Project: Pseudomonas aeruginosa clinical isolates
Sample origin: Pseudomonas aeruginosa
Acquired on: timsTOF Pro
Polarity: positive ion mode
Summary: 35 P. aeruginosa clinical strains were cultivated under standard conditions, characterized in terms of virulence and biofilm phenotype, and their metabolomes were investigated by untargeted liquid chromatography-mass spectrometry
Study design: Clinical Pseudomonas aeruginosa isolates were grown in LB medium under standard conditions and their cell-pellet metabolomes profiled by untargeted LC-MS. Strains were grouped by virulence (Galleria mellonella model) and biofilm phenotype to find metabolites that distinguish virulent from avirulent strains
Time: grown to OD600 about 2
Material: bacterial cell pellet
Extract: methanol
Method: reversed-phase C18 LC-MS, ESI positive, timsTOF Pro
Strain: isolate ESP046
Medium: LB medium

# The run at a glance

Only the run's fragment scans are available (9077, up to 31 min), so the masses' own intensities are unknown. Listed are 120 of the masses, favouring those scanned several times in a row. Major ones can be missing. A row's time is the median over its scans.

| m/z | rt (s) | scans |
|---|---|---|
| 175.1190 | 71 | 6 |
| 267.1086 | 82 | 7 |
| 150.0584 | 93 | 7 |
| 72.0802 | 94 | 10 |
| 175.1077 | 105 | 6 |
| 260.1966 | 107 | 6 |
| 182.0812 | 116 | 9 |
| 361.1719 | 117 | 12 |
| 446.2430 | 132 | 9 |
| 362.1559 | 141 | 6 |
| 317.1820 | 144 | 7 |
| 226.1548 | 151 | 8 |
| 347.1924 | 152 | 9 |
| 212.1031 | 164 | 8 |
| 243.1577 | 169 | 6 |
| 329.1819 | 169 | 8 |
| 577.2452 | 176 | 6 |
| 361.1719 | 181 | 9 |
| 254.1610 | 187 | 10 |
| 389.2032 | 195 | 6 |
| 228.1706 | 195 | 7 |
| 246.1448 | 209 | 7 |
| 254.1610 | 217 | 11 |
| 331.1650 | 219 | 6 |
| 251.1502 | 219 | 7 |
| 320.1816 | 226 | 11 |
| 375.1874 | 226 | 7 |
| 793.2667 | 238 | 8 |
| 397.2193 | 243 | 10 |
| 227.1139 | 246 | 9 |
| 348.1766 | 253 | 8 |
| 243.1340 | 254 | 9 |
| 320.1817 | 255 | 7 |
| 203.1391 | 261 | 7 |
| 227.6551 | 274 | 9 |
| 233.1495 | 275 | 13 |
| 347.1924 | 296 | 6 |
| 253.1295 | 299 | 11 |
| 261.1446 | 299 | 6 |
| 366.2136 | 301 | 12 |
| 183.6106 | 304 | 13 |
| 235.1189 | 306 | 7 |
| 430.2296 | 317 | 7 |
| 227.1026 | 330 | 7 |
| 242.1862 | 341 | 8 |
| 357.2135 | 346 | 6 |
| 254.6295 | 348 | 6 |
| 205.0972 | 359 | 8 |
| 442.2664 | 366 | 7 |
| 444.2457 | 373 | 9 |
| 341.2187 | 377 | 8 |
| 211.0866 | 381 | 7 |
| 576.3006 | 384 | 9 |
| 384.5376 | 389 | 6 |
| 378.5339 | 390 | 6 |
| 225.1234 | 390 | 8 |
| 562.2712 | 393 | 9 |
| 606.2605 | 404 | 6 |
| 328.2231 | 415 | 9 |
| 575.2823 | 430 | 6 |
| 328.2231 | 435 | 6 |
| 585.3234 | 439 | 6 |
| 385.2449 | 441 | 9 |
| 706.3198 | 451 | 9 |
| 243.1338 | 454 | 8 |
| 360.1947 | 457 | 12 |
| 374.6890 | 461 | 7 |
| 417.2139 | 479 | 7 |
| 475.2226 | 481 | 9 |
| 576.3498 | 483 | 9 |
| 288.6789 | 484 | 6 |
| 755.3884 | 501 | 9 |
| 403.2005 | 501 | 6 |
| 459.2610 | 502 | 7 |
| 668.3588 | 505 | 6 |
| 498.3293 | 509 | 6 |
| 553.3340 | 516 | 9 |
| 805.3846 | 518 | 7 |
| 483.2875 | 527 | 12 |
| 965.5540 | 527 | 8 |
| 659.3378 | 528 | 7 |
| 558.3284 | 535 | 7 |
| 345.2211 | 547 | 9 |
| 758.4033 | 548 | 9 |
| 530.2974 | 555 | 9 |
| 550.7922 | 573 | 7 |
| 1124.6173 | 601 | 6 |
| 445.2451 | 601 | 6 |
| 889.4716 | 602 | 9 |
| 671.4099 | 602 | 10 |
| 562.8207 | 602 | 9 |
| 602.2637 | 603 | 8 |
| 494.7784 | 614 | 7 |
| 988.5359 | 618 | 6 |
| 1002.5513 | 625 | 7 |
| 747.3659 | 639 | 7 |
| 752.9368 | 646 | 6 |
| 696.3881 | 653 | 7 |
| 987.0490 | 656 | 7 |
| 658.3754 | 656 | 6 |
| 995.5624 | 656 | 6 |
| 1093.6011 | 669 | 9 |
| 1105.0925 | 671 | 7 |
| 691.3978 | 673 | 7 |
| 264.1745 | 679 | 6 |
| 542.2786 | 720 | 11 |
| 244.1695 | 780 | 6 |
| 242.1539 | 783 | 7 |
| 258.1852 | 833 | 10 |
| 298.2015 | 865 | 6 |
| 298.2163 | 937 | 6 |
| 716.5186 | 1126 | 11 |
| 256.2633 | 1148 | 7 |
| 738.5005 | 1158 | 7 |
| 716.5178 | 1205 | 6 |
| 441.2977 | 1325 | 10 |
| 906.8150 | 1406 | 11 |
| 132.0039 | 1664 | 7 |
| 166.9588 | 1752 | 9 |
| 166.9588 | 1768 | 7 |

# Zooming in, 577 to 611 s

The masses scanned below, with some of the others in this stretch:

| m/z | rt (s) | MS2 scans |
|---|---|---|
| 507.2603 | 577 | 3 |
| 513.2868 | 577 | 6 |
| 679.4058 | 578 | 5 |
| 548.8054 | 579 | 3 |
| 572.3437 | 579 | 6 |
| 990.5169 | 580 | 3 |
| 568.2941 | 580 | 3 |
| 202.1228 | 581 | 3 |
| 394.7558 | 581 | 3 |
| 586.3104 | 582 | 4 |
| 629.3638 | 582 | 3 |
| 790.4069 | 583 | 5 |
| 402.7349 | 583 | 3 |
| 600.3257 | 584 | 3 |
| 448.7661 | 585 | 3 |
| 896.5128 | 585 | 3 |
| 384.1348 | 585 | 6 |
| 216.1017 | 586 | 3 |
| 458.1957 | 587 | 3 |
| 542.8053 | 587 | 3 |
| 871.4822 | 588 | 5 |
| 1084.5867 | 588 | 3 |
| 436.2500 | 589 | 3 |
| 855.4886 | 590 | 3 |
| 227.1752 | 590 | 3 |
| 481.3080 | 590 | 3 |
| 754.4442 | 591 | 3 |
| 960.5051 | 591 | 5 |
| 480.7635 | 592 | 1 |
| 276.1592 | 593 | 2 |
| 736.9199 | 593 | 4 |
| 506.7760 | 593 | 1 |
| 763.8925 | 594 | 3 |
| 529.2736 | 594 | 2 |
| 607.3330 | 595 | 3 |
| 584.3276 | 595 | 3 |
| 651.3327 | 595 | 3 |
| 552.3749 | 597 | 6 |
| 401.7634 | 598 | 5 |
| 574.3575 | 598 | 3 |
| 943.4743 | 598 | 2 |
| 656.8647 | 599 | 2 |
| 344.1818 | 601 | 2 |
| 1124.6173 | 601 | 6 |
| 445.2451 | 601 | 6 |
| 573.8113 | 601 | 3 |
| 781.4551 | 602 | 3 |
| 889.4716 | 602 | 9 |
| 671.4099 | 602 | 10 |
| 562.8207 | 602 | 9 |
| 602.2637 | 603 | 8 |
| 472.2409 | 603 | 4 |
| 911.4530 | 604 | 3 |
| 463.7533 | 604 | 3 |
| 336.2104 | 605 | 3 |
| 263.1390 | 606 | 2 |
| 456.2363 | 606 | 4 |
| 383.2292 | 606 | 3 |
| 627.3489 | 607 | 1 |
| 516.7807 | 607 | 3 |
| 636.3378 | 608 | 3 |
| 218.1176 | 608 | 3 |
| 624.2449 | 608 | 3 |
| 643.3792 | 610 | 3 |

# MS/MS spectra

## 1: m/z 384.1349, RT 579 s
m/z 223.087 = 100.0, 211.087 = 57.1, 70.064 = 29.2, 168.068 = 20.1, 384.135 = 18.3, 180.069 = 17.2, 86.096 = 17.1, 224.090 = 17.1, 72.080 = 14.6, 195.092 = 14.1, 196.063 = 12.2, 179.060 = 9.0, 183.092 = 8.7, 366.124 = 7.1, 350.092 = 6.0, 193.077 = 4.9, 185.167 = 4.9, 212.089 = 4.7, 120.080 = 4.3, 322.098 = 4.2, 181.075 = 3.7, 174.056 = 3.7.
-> C23H18N3O3+; most likely C23H17N3O3 as [M+H]+. No structure assigned.
Peak formulas, by exact mass: 120.080 C8H10N+; 168.068 C11H8N2+•; 179.060 C12H7N2+; 180.069 C12H8N2+•; 183.092 C12H11N2+; 193.077 C13H9N2+ (C10H9NO3 lost); 195.092 C13H11N2+ (C10H7NO3 lost); 196.063 C12H8N2O+•; 211.087 C13H11N2O+ (C10H7NO2 lost); 223.087 C14H11N2O+ (C9H7NO2 lost); 322.098 C21H12N3O+ (C2H6O2 lost); 350.092 C22H12N3O2+; 366.124 C23H16N3O2+ (H2O lost); 384.135 C23H18N3O3+ (precursor)

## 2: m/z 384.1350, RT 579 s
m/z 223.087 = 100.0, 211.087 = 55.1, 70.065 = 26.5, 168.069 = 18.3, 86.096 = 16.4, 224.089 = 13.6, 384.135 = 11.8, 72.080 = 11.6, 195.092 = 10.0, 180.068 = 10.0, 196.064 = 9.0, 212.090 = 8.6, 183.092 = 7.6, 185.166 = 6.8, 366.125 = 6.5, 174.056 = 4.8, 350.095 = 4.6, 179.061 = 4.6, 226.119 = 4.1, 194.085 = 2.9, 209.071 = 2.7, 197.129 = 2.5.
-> C23H18N3O3+; most likely C23H17N3O3 as [M+H]+. No structure assigned.
Peak formulas, by exact mass: 70.065 C4H8N+; 168.069 C11H8N2+•; 174.056 C10H8NO2+; 179.061 C12H7N2+; 180.068 C12H8N2+•; 183.092 C12H11N2+; 195.092 C13H11N2+ (C10H7NO3 lost); 211.087 C13H11N2O+ (C10H7NO2 lost); 223.087 C14H11N2O+ (C9H7NO2 lost); 366.125 C23H16N3O2+ (H2O lost); 384.135 C23H18N3O3+ (precursor)

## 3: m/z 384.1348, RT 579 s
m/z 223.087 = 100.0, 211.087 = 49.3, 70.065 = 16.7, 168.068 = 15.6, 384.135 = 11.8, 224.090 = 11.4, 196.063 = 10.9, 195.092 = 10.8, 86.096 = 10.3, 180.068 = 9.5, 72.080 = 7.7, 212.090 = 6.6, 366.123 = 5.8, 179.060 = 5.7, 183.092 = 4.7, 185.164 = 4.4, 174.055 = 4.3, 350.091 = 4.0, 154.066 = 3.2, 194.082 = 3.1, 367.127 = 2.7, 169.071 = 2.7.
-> C23H18N3O3+; most likely C23H17N3O3 as [M+H]+. No structure assigned.
Peak formulas, by exact mass: 70.065 C4H8N+; 168.068 C11H8N2+•; 174.055 C10H8NO2+; 179.060 C12H7N2+; 183.092 C12H11N2+; 195.092 C13H11N2+ (C10H7NO3 lost); 196.063 C12H8N2O+•; 211.087 C13H11N2O+ (C10H7NO2 lost); 223.087 C14H11N2O+ (C9H7NO2 lost); 366.123 C23H16N3O2+ (H2O lost); 384.135 C23H18N3O3+ (precursor)

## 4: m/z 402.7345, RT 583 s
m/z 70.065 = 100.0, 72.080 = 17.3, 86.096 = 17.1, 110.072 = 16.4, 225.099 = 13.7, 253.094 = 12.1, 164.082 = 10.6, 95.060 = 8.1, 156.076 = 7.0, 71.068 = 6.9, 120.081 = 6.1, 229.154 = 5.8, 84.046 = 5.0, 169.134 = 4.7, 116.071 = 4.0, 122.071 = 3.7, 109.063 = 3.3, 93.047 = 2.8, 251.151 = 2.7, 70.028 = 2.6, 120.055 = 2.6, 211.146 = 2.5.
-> Small ions: 120.081 C8H10N+, 95.060 C5H7N2+, 86.096 C5H12N+, 72.080 C4H10N+, 70.065 C4H8N+. Commonly read as 86.096 (leucine or isoleucine immonium), 70.065 (proline immonium), though other structures fit.

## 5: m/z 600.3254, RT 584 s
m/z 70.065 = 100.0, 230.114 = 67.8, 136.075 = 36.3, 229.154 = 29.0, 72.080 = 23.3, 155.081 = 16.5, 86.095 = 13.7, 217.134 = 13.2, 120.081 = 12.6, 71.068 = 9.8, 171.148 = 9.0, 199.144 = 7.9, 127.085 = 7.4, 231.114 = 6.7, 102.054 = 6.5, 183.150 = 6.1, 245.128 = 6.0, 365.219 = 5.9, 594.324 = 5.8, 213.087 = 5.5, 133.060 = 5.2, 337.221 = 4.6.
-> Small ions: 155.081 C7H11N2O2+, 120.081 C8H10N+, 102.054 C4H8NO2+, 70.065 C4H8N+. Commonly read as 70.065 (proline immonium), though other structures fit.

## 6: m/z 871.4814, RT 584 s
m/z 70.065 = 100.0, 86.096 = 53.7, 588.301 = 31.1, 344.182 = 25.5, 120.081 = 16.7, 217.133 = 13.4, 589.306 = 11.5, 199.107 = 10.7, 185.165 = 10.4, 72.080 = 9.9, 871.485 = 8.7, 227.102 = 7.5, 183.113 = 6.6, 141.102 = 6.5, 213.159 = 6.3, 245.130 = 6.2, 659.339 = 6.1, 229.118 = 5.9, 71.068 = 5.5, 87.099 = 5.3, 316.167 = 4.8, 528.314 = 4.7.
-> Small ions: 120.081 C8H10N+, 86.096 C5H12N+, 72.080 C4H10N+, 70.065 C4H8N+. Commonly read as 120.081 (phenylalanine immonium), 86.096 (leucine or isoleucine immonium), 70.065 (proline immonium), though other structures fit.

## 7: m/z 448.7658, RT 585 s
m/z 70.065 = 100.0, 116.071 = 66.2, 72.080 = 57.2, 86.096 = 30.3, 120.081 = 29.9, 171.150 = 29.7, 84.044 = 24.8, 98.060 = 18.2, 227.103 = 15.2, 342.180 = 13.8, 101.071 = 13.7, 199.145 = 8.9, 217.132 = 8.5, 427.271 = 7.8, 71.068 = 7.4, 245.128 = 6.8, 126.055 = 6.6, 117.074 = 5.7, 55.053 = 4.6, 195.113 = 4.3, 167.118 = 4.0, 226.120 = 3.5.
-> Small ions: 171.150 C9H19N2O+, 126.055 C6H8NO2+, 120.081 C8H10N+, 116.071 C5H10NO2+, 101.071 C4H9N2O+, 98.060 C5H8NO+, 86.096 C5H12N+, 84.044 C4H6NO+, 70.065 C4H8N+. Commonly read as 120.081 (phenylalanine immonium), 86.096 (leucine or isoleucine immonium), 84.044 (glutamate or glutamine fragment), though other structures fit.

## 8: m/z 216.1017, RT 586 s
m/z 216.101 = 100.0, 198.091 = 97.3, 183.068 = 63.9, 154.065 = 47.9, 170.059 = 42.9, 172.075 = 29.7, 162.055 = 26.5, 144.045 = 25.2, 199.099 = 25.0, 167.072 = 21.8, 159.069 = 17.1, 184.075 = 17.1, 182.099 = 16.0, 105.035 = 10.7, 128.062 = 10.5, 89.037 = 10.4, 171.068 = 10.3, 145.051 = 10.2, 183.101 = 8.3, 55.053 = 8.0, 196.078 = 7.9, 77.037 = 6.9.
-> C13H14NO2+; most likely C13H13NO2 as [M+H]+. No structure assigned.
Peak formulas, by exact mass: 105.035 C7H5O+ (C6H9NO lost); 128.062 C10H8+•; 144.045 C9H6NO+ (C4H8O lost); 154.065 C11H8N+ (C2H6O2 lost); 162.055 C9H8NO2+ (C4H6 lost); 170.059 C11H8NO+ (C2H6O lost); 171.068 C11H9NO+•; 172.075 C11H10NO+ (C2H4O lost); 183.068 C12H9NO+•; 184.075 C12H10NO+ (CH4O lost); 198.091 C13H12NO+ (H2O lost); 199.099 C13H13NO+•; 216.101 C13H14NO2+ (precursor)

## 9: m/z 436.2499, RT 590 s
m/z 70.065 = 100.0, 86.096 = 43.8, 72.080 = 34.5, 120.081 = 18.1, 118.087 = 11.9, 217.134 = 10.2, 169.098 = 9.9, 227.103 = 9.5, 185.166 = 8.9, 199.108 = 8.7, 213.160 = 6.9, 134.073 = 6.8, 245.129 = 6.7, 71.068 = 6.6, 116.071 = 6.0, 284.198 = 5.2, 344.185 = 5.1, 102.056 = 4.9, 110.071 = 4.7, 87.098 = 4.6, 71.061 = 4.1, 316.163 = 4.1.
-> Small ions: 169.098 C8H13N2O2+, 120.081 C8H10N+, 118.087 C5H12NO2+, 116.071 C5H10NO2+, 86.096 C5H12N+, 72.080 C4H10N+, 70.065 C4H8N+. Commonly read as 120.081 (phenylalanine immonium), 86.096 (leucine or isoleucine immonium), 70.065 (proline immonium), though other structures fit.

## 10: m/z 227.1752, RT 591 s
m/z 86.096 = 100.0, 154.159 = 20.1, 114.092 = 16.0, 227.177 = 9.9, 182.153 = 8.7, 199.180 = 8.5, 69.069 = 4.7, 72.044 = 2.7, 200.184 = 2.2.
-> Tentatively Cyclo(L-leucyl-leucyl), CC(C)CC1NC(=O)C(CC(C)C)NC1=O or a related isomer (C12H22N2O2, [M+H]+).
Peak formulas, by exact mass: 69.069 C5H9+ (C7H14N2O2 lost); 86.096 C5H12N+ (C7H11NO2 lost); 114.092 C6H12NO+ (C6H11NO lost); 154.159 C10H20N+ (C2H3NO2 lost); 182.153 C11H20NO+ (CH3NO lost); 199.180 C11H23N2O+ (CO lost); 227.177 C12H23N2O2+ (precursor)

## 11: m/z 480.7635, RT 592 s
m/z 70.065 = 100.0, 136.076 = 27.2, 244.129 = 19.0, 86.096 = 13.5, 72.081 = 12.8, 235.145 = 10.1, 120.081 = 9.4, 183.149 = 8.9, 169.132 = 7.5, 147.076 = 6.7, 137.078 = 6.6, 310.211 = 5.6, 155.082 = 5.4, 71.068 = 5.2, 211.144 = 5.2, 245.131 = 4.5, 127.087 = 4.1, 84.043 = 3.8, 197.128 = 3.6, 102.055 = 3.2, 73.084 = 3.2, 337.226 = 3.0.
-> Small ions: 147.076 C5H11N2O3+, 136.076 C8H10NO+, 120.081 C8H10N+, 86.096 C5H12N+, 72.081 C4H10N+, 70.065 C4H8N+. Commonly read as 136.076 (tyrosine immonium), 70.065 (proline immonium), though other structures fit.

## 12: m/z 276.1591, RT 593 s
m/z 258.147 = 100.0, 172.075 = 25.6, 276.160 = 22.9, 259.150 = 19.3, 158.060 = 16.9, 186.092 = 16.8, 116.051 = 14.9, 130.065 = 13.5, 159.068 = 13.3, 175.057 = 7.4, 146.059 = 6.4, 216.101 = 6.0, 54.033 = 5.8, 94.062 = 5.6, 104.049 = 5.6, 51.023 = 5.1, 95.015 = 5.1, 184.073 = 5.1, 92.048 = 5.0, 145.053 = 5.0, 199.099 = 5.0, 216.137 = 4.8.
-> Tentative composition C16H22NO3+.

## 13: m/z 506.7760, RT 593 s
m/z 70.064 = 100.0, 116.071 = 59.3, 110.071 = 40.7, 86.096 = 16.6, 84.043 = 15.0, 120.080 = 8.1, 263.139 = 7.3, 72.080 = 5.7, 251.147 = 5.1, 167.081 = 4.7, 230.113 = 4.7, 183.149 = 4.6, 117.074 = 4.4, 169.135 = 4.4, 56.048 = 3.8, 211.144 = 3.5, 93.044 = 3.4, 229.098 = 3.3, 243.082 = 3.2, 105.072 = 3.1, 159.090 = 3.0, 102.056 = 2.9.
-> Small ions: 120.080 C8H10N+, 116.071 C5H10NO2+, 110.071 C5H8N3+, 86.096 C5H12N+. Commonly read as 110.071 (histidine immonium), 86.096 (leucine or isoleucine immonium), though other structures fit.

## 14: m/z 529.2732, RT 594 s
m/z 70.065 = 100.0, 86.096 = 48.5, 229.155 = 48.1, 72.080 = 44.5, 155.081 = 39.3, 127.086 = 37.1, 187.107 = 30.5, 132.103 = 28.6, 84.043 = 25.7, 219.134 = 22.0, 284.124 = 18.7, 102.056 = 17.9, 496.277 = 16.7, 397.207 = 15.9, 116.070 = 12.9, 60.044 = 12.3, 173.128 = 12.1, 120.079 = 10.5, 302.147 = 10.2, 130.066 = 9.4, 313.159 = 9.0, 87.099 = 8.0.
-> Small ions: 102.056 C4H8NO2+, 86.096 C5H12N+, 70.065 C4H8N+. Commonly read as 86.096 (leucine or isoleucine immonium), 70.065 (proline immonium), though other structures fit.

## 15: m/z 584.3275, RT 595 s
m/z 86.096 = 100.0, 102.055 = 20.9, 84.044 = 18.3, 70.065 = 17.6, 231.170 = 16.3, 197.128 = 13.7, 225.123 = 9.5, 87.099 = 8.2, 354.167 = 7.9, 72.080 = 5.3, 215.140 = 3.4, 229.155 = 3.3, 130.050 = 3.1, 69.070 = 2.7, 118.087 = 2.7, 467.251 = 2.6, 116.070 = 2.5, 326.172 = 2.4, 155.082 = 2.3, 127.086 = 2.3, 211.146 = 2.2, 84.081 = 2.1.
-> C27H46N5O9+; most likely C27H45N5O9 as [M+H]+. No structure assigned.
Chance of each structure for C27H45N5O9 [M+H]+: 0.15 CCC(C)C(NC(=O)C1CCC(=O)N1)C(=O)NC(CCC(=O)O)C(=O)NC(C(=O)NC(C(=O)O)C(C)C)C(C)CC (in silico); 0.85 not listed
Peak formulas, by exact mass: 70.065 C4H8N+; 72.080 C4H10N+; 84.044 C4H6NO+; 86.096 C5H12N+; 102.055 C4H8NO2+; 197.128 C10H17N2O2+; 225.123 C11H17N2O3+; 231.170 C11H23N2O3+; 354.167 C16H24N3O6+

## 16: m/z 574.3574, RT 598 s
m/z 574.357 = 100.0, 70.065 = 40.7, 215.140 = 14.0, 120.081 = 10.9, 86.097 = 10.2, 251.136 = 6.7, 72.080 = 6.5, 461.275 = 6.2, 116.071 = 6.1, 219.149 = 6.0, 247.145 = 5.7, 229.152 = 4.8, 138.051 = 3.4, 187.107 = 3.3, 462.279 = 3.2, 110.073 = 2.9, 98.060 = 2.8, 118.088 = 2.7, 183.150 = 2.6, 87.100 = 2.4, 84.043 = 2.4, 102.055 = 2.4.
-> C28H49N5NaO6+; most likely C28H49N5O6 as [M+Na]+. No structure assigned. Another ion of the same compound would help confirm this.
Peak formulas, by exact mass: 70.065 C4H8N+; 72.080 C4H10N+; 86.097 C5H12N+; 98.060 C5H8NO+; 102.055 C4H8NO2+; 116.071 C5H10NO2+; 120.081 C8H10N+; 183.150 C10H19N2O+; 187.107 C8H15N2O3+; 219.149 C13H19N2O+; 229.152 C9H22N2NaO3+; 251.136 C8H19N4O5+; 574.357 C28H49N5NaO6+ (precursor)

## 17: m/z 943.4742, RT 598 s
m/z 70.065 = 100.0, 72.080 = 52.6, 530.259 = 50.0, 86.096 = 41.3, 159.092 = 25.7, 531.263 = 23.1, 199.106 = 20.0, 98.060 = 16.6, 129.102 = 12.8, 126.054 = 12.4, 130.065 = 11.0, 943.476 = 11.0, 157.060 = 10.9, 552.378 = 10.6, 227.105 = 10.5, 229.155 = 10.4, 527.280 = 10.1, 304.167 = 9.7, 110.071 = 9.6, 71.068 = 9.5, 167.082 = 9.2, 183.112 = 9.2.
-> Small ions: 159.092 C10H11N2+, 157.060 C6H9N2O3+, 130.065 C9H8N+, 129.102 C6H13N2O+, 110.071 C5H8N3+, 72.080 C4H10N+, 70.065 C4H8N+. Commonly read as 159.092 (tryptophan immonium), 70.065 (proline immonium), though other structures fit.

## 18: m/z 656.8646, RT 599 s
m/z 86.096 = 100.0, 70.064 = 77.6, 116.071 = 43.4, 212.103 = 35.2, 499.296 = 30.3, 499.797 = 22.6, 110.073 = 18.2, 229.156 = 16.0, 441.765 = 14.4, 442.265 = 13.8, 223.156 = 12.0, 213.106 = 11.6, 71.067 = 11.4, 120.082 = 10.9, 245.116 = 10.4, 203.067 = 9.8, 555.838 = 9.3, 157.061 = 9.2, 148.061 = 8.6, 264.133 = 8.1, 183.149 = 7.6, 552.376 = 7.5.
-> Small ions: 157.061 C6H9N2O3+, 120.082 C8H10N+, 116.071 C5H10NO2+.

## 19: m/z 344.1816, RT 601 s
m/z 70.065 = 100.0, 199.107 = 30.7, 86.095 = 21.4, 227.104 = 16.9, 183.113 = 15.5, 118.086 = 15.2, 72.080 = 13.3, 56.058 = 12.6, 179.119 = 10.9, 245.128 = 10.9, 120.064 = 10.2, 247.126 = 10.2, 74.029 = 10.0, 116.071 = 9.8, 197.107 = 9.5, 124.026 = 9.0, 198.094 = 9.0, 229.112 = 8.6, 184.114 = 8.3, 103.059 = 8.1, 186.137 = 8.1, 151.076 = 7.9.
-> C15H26N3O6+; most likely C15H25N3O6 as [M+H]+. No structure assigned.
Chance of each structure for C15H25N3O6 [M+H]+: 0.15 Pro-Glu-Val, CC(C)C(NC(=O)C(CCC(=O)O)NC(=O)C1CCCN1)C(=O)O; 0.13 Pro-Ile-Asp, CCC(C)C(NC(=O)C1CCCN1)C(=O)NC(CC(=O)O)C(=O)O; 0.72 not listed
Peak formulas, by exact mass: 70.065 C4H8N+; 72.080 C4H10N+; 116.071 C5H10NO2+; 118.086 C5H12NO2+; 151.076 C9H11O2+ (C6H15N3O4 lost); 183.113 C9H15N2O2+ (C6H11NO4 lost); 197.107 C13H13N2+; 199.107 C9H15N2O3+ (C6H11NO3 lost); 245.128 C14H17N2O2+

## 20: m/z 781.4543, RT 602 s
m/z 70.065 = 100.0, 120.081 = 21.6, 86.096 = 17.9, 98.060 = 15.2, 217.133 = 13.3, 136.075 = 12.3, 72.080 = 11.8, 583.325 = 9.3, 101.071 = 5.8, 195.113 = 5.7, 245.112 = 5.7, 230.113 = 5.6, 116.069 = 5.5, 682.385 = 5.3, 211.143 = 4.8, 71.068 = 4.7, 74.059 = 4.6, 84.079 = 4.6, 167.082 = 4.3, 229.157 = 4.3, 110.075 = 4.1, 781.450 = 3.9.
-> Small ions: 120.081 C8H10N+, 101.071 C4H9N2O+, 98.060 C5H8NO+, 86.096 C5H12N+, 70.065 C4H8N+. Commonly read as 120.081 (phenylalanine immonium), 86.096 (leucine or isoleucine immonium), 70.065 (proline immonium), though other structures fit.

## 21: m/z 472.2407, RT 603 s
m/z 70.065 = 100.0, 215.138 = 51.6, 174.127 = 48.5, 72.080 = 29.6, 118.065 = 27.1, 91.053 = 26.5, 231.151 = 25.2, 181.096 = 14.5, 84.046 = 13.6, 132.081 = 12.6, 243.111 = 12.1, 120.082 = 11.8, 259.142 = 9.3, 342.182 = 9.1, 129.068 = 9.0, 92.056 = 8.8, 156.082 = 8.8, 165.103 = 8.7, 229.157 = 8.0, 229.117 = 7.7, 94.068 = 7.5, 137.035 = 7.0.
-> Small ions: 165.103 C9H13N2O+, 132.081 C9H10N+, 118.065 C8H8N+, 72.080 C4H10N+, 70.065 C4H8N+. Commonly read as 70.065 (proline immonium), though other structures fit.

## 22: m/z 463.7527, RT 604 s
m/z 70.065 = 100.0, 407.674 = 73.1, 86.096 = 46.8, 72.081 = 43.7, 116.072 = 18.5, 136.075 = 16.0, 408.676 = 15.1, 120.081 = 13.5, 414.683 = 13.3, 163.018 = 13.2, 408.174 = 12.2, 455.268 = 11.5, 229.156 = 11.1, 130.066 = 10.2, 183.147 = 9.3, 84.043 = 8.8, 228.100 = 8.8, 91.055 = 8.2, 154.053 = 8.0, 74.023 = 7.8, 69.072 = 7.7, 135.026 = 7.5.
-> Small ions: 130.066 C9H8N+, 120.081 C8H10N+, 91.055 C7H7+, 86.096 C5H12N+, 74.023 C2H4NO2+, 72.081 C4H10N+, 70.065 C4H8N+. Commonly read as 86.096 (leucine or isoleucine immonium), 70.065 (proline immonium), though other structures fit.

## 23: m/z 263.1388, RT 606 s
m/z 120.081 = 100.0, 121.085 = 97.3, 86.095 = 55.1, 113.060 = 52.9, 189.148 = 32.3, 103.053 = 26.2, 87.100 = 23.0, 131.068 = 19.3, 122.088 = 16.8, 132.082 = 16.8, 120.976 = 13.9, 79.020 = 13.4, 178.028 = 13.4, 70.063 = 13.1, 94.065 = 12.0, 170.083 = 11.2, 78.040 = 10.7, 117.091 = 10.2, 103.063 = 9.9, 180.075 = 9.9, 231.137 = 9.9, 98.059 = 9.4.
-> The ion is C14H19N2O3+.

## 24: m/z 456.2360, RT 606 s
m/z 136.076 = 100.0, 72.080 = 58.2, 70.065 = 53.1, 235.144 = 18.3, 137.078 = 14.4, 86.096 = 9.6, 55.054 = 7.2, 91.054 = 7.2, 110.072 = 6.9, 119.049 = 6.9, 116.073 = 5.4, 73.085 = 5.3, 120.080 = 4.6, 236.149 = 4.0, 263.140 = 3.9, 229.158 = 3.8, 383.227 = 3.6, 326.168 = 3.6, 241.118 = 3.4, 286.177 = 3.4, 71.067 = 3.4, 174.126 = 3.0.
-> Small ions: 136.076 C8H10NO+, 91.054 C7H7+, 70.065 C4H8N+, 55.054 C4H7+. Commonly read as 136.076 (tyrosine immonium), 70.065 (proline immonium), though other structures fit.

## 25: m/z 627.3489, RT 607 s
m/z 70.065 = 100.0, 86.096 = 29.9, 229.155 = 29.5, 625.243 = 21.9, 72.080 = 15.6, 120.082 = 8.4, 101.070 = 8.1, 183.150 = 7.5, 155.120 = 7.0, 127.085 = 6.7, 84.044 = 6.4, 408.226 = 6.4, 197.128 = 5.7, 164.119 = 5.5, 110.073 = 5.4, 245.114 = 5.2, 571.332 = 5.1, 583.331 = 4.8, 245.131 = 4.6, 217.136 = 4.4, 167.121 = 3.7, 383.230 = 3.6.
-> Small ions: 120.082 C8H10N+, 86.096 C5H12N+, 84.044 C4H6NO+, 72.080 C4H10N+, 70.065 C4H8N+. Commonly read as 86.096 (leucine or isoleucine immonium), 70.065 (proline immonium), though other structures fit.

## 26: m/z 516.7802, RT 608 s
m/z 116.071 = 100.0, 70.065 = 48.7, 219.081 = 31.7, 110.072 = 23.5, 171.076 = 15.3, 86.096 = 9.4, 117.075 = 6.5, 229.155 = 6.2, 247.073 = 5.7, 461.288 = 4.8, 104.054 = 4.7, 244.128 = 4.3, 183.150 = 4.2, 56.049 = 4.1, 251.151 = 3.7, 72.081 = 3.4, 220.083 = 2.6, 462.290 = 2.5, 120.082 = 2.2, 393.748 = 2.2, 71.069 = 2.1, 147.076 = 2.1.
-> Small ions: 171.076 C7H11N2O3+, 116.071 C5H10NO2+, 86.096 C5H12N+, 70.065 C4H8N+. Commonly read as 70.065 (proline immonium), though other structures fit.

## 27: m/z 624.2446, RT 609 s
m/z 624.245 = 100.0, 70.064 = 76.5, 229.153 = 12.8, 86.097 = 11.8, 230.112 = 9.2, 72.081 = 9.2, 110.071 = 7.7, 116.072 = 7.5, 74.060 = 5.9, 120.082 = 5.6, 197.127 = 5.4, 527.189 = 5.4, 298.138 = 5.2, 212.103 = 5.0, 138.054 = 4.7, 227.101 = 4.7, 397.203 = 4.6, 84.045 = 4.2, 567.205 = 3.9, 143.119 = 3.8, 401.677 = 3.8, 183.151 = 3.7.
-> C29H39N5NaO7S+; most likely C29H39N5O7S as [M+Na]+. No structure assigned. Another ion of the same compound would help confirm this.
Peak formulas, by exact mass: 70.064 C4H8N+; 72.081 C4H10N+; 74.060 C3H8NO+; 84.045 C4H6NO+; 86.097 C5H12N+; 110.071 C5H8N3+; 120.082 C8H10N+; 143.119 C7H15N2O+; 197.127 C8H18N2NaO2+; 212.103 C9H14N3O3+; 230.112 C7H17N3NaO4+; 624.245 C29H39N5NaO7S+ (precursor)

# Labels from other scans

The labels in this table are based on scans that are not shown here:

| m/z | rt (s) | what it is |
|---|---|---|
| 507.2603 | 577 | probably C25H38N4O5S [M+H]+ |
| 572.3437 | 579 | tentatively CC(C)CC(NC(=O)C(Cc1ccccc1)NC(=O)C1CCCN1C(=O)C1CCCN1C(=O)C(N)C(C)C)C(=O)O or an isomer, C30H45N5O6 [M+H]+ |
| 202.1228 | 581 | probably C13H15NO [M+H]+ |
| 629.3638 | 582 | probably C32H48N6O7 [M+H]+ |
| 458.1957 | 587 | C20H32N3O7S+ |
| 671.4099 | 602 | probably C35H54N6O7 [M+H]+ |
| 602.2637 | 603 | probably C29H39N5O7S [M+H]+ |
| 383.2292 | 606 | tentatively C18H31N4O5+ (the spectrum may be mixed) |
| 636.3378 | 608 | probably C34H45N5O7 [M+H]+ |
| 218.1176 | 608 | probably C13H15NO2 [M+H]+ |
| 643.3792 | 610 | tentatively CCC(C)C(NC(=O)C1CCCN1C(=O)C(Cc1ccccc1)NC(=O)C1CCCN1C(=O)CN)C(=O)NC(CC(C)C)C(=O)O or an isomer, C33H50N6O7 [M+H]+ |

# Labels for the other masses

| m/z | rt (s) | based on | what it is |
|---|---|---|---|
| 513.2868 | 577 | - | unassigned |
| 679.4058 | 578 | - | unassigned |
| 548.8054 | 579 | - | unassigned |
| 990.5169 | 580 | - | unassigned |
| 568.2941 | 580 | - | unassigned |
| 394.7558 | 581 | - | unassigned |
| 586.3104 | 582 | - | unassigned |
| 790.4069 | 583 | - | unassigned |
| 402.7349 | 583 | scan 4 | unassigned |
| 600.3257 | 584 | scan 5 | unassigned |
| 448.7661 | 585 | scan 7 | unassigned |
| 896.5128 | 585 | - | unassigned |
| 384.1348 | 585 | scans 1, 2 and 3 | probably C23H17N3O3 [M+H]+ |
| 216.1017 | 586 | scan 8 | probably C13H13NO2 [M+H]+ |
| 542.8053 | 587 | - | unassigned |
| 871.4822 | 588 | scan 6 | unassigned |
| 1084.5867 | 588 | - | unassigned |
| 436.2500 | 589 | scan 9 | unassigned |
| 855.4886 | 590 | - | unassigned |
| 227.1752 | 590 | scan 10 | tentatively Cyclo(L-leucyl-leucyl) or an isomer, C12H22N2O2 [M+H]+ |
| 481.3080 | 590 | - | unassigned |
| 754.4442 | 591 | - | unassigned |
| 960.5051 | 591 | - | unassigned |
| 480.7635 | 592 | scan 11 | unassigned |
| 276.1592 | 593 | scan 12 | tentatively C16H22NO3+ |
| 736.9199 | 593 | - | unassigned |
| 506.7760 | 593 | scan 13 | unassigned |
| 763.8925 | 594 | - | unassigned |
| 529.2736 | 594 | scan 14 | unassigned |
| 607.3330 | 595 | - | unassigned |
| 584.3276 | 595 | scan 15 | probably C27H45N5O9 [M+H]+ |
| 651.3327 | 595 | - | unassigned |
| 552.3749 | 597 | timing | probably [M+H]+ of the molecule that gives 574.3575 (C28H49N5O6) |
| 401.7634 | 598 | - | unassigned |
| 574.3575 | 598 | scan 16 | probably C28H49N5O6 [M+Na]+ |
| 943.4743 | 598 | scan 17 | unassigned |
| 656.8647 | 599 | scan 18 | unassigned |
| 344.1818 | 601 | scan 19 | probably C15H25N3O6 [M+H]+ |
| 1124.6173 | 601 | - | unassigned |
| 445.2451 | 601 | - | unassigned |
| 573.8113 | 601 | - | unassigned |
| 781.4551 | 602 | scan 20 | unassigned |
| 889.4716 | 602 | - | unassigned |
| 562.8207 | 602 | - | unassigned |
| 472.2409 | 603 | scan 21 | unassigned |
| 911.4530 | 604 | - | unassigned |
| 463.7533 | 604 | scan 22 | unassigned |
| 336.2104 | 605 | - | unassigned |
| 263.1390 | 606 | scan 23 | probably C14H19N2O3+ |
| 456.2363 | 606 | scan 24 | unassigned |
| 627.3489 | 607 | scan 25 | unassigned |
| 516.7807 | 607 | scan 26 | unassigned |
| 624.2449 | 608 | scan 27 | probably C29H39N5O7S [M+Na]+ |

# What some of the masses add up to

- At 598 s, 2 masses probably come from one molecule, C28H49N5O6: 574.3575 [M+Na]+ and 552.3749 [M+H]+.